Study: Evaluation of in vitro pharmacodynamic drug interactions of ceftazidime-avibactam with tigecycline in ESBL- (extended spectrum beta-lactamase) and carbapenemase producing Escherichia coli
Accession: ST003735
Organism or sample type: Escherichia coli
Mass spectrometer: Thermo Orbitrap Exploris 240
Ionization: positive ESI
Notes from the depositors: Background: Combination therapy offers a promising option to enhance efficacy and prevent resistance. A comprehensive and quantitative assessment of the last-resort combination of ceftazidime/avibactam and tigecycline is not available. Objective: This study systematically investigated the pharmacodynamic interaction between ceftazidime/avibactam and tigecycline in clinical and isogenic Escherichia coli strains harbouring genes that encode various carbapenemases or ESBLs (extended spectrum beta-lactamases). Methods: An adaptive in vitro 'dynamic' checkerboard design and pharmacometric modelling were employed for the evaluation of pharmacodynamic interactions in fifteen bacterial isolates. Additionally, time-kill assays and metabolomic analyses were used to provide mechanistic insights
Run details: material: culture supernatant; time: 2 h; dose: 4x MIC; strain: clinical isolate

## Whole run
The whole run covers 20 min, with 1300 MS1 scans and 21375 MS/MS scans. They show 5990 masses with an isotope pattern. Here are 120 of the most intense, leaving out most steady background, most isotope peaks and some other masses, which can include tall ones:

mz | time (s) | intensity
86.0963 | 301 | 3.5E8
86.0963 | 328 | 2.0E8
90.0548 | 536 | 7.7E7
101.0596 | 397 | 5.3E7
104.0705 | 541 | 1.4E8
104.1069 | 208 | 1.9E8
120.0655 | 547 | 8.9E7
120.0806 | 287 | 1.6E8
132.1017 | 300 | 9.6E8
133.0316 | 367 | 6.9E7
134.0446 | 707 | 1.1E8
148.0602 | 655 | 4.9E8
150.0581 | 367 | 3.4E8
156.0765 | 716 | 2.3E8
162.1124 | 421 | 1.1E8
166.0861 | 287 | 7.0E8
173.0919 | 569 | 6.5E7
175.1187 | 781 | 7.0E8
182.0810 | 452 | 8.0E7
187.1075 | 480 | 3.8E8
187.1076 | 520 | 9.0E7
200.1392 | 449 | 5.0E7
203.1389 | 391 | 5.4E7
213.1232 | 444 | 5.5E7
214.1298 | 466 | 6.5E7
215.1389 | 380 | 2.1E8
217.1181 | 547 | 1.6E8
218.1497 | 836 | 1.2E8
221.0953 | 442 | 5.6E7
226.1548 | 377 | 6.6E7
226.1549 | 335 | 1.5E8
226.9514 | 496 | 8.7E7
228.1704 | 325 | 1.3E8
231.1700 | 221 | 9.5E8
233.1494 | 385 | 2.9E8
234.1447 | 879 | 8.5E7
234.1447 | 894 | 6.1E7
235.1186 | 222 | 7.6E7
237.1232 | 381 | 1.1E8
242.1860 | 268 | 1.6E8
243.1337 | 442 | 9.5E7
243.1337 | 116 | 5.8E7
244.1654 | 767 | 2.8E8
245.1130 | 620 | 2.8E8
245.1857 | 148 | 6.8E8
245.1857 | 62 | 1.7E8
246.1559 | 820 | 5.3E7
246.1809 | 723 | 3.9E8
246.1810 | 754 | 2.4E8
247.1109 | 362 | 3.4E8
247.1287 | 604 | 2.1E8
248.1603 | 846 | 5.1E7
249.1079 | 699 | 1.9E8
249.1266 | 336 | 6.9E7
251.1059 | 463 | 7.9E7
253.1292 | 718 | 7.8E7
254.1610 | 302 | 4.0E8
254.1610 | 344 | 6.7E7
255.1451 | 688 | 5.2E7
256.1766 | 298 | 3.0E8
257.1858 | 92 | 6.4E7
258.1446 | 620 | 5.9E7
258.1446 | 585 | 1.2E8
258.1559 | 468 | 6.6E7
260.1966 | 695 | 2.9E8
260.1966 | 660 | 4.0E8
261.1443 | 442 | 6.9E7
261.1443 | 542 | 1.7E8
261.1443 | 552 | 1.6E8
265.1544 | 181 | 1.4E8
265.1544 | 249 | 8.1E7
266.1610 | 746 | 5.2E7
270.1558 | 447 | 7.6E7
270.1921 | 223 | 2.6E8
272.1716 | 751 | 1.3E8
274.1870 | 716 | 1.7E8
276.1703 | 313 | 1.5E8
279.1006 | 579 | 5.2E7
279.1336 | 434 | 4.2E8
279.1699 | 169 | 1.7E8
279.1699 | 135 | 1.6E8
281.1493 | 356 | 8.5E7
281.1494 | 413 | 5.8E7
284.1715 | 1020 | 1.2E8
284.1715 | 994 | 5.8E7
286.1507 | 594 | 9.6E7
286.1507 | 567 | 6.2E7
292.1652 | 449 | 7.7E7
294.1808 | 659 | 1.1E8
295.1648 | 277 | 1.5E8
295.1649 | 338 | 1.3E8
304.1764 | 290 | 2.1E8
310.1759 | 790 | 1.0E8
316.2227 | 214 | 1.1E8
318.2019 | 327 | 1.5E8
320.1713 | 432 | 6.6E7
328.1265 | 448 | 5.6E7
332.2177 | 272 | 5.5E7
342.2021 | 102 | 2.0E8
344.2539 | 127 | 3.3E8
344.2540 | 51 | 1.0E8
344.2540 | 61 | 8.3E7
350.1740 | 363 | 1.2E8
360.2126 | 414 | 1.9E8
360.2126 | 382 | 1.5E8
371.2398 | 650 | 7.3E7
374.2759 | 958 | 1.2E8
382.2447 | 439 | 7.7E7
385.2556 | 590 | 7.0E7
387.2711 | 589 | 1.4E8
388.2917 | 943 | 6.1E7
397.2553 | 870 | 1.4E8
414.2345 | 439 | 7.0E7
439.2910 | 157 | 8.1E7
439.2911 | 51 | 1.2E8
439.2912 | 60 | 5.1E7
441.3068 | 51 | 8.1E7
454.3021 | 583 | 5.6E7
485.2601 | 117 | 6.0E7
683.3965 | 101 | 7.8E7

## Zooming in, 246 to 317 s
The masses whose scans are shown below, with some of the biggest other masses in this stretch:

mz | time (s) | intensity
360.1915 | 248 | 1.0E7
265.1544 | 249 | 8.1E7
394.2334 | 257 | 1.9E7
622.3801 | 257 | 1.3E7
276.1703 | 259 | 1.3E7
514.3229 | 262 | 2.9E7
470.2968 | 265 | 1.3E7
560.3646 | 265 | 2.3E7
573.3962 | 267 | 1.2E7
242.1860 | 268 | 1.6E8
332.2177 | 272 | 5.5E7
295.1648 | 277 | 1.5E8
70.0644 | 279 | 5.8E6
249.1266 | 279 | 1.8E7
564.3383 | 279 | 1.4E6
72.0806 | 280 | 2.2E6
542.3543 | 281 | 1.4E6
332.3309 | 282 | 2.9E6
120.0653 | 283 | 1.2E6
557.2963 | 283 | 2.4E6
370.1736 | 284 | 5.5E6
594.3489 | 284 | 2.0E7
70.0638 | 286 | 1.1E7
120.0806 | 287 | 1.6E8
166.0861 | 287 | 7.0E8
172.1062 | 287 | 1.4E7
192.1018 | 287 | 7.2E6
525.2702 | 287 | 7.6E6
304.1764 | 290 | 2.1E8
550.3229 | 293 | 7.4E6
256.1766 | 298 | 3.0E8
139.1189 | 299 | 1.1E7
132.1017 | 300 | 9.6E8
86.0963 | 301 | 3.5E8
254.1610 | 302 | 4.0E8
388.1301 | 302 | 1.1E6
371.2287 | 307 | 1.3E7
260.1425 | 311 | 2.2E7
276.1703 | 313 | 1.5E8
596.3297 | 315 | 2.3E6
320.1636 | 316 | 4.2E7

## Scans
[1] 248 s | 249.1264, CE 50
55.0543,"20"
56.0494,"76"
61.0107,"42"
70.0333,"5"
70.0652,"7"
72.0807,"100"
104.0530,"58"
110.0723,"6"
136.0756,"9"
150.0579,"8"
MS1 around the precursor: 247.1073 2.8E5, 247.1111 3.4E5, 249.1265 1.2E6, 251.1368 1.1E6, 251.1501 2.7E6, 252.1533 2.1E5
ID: Tentatively met-val, CSCCC(N)C(=O)NC(C(=O)O)C(C)C or a related isomer (C10H20N2O3S, [M+H]+). Confidence 0.61. Likely class: Carboxylic acids and derivatives.
Peaks: 150.0579 = C5H12NO2S+; 136.0756 = C8H10NO+; 104.0530 = C4H10NS+; 72.0807 = C4H10N+; 70.0652 = C4H8N+; 61.0107 = C2H5S+; 56.0494 = C3H6N+; 55.0543 = C4H7+

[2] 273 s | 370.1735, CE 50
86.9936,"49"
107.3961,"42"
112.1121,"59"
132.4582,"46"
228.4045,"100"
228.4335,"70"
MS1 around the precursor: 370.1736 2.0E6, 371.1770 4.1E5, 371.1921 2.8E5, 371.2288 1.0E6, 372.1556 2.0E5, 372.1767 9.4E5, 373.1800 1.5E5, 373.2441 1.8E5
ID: Ion formula C15H29KN3O5+; adduct and structure open. Another ion of the same compound would help confirm this. Much of the strong signal is not assigned to this ion.

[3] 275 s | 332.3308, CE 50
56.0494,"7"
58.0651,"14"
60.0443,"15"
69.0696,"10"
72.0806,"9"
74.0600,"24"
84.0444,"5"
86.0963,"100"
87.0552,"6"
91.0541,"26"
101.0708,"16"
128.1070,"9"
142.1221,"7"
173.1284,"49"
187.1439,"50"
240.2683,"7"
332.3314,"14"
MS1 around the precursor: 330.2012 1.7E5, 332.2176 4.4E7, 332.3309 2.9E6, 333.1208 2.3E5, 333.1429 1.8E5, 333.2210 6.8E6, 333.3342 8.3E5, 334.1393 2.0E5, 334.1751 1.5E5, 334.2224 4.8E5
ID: Likely Benzyl-dimethyl-tetradecylammonium, CCCCCCCCCCCCCC[N+](C)(C)Cc1ccccc1 or a close isomer (C23H42N, [M]+). Much of the strong signal is not assigned to this ion. The spectrum may be mixed.

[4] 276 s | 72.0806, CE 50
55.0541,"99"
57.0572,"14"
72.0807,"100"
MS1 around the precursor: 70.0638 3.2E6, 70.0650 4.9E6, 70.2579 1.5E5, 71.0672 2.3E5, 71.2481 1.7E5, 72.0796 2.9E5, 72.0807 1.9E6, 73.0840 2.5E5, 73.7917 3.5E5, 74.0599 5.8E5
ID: Ion formula C4H10N+; adduct and structure open. Possibly formed in the source. Confidence 1.00.
Peaks: 72.0807 = C4H10N+ precursor; 55.0541 = C4H7+

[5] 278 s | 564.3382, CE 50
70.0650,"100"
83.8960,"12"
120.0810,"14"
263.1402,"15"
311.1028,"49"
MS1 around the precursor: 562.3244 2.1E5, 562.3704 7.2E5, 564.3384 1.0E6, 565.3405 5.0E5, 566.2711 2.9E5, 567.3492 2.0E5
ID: Ion formula probably C26H47N5NaO7+. Another ion of the same compound would help confirm this. Confidence 0.60.
Peaks: 120.0810 = C8H10N+; 70.0650 = C4H8N+

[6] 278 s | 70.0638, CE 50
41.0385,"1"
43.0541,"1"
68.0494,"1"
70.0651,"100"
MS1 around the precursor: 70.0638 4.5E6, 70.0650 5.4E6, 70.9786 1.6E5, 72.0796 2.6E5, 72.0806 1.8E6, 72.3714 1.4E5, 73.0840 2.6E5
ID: Ion formula probably C4H8N+. Confidence 0.88.
Peaks: 70.0651 = C4H8N+ precursor; 43.0541 = C3H7+; 41.0385 = C3H5+

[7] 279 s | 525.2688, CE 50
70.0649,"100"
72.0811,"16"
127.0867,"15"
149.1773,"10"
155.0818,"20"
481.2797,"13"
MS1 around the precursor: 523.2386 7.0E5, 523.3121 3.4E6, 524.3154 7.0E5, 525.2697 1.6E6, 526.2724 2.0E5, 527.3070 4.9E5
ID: Mass differences fit CO2 to 481.2797. Low-mass fragments fit 155.0818 C7H11N2O2+, 127.0867 C6H11N2O+, 72.0811 C4H10N+, 70.0649 C4H8N+. Commonly read as 70.0649 (proline immonium), though other structures fit.

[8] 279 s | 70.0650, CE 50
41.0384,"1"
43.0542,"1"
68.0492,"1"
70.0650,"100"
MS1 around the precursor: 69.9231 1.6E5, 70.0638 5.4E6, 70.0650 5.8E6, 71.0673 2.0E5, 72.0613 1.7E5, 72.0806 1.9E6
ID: Ion formula C4H8N+; adduct and structure open. Confidence 0.99.
Peaks: 70.0650 = C4H8N+ precursor; 43.0542 = C3H7+; 41.0384 = C3H5+

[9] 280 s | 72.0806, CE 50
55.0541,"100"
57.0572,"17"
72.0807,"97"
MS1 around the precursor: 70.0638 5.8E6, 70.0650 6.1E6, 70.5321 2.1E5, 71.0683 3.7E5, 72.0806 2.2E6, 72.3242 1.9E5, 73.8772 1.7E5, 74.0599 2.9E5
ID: Ion formula C4H10N+; adduct and structure open. Possibly formed in the source. Confidence 1.00.
Peaks: 72.0807 = C4H10N+ precursor; 55.0541 = C4H7+

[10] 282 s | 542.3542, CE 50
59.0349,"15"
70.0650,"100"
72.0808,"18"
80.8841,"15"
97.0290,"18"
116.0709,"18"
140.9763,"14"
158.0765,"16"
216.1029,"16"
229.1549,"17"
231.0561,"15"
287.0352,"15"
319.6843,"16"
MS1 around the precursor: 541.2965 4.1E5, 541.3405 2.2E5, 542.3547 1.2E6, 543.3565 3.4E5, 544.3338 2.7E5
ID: C26H48N5O7+; most likely C26H47N5O7 as [M+H]+. No structure assigned. This scan alone may not settle the call. Confidence 0.82.
Peaks: 229.1549 = C11H21N2O3+; 116.0709 = C5H10NO2+; 97.0290 = C5H5O2+; 72.0808 = C4H10N+; 70.0650 = C4H8N+

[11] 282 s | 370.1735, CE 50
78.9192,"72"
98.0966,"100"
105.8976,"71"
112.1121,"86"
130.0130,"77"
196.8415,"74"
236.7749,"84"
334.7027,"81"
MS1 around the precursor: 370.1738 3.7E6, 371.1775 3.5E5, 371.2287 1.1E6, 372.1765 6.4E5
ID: Ion formula C15H29KN3O5+; adduct and structure open. Another ion of the same compound would help confirm this. Much of the strong signal is not assigned to this ion.

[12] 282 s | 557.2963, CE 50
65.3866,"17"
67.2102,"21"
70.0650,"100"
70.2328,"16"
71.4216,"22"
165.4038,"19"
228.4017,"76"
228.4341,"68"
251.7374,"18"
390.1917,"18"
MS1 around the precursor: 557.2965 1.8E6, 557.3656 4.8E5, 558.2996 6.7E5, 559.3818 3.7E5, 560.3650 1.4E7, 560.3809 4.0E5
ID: Ion formula probably C29H41N4O7+. Much of the strong signal is not assigned to this ion.

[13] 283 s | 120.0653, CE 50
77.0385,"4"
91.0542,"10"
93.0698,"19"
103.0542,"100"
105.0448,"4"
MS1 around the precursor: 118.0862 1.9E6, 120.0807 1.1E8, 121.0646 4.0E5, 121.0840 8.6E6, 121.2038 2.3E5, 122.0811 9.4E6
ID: Ion formula C4H10NO3+; adduct and structure open. This scan alone may not settle the call. The spectrum may be mixed.

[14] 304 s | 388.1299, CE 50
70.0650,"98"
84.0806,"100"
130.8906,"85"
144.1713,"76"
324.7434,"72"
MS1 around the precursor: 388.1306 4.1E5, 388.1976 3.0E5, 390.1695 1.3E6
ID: Ion formula C14H27KN3O5S+; adduct and structure open. Another ion of the same compound would help confirm this. Much of the strong signal is not assigned to this ion.

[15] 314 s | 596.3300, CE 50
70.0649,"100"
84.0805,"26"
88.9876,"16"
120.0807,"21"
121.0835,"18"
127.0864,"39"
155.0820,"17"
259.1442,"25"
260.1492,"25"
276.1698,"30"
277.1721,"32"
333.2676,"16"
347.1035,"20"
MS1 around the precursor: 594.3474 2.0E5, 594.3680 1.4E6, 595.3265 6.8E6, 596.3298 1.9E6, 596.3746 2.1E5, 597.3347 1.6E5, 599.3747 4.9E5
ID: Low-mass fragments fit 127.0864 C6H11N2O+, 120.0807 C8H10N+, 84.0805 C5H10N+, 70.0649 C4H8N+. Commonly read as 120.0807 (phenylalanine immonium), 84.0805 (lysine or pipecolate immonium), 70.0649 (proline immonium), though other structures fit.

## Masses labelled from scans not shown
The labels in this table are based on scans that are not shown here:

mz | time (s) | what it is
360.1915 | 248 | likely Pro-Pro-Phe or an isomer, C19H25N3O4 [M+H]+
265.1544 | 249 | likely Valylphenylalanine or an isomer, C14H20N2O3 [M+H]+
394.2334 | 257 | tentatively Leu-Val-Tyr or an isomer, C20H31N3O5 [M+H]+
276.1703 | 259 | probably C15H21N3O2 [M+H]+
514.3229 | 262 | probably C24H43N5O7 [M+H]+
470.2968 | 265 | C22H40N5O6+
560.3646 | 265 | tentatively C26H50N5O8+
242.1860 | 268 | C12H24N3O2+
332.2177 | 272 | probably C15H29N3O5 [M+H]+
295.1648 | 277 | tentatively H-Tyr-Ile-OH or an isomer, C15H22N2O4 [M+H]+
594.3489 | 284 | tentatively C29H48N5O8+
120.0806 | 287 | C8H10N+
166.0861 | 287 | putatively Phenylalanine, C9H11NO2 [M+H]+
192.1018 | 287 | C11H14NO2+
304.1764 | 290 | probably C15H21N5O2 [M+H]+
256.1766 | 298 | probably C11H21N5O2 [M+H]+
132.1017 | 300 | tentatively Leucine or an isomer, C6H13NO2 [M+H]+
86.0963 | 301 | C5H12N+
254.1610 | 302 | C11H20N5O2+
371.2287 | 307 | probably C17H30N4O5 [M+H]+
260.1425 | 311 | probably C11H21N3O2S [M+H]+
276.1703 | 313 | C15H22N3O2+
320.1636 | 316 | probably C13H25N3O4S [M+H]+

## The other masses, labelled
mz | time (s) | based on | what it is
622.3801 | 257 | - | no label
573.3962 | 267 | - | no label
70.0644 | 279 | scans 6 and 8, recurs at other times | tentatively C4H8N+ (perhaps background, or a peak's tail)
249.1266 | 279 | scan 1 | tentatively met-val or an isomer, C10H20N2O3S [M+H]+
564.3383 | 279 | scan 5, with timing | probably [M+Na]+ of the molecule that gives 542.3543 (C26H47N5O7)
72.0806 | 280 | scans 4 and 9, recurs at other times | C4H10N+ (perhaps background, or a peak's tail)
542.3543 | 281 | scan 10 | probably C26H47N5O7 [M+H]+
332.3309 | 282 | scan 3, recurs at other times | likely Benzyl-dimethyl-tetradecylammonium or an isomer, C23H42N [M]+ (the spectrum may be mixed), usually a lab contaminant (perhaps background, or a peak's tail)
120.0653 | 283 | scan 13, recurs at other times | probably C4H10NO3+ (the spectrum may be mixed) (perhaps background, or a peak's tail)
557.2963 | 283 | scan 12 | tentatively C29H41N4O7+ (the spectrum may be mixed)
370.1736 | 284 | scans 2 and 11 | probably C15H29KN3O5+ (the spectrum may be mixed)
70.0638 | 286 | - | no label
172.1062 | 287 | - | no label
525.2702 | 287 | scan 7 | no label
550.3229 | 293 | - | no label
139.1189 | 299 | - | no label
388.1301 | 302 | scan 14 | probably C14H27KN3O5S+ (the spectrum may be mixed)
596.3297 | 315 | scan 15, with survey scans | probably an isotope peak of 595.3265

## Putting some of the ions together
- At 281 s, 2 masses probably come from one molecule, C26H47N5O7: 542.3543 [M+H]+ and 564.3383 [M+Na]+.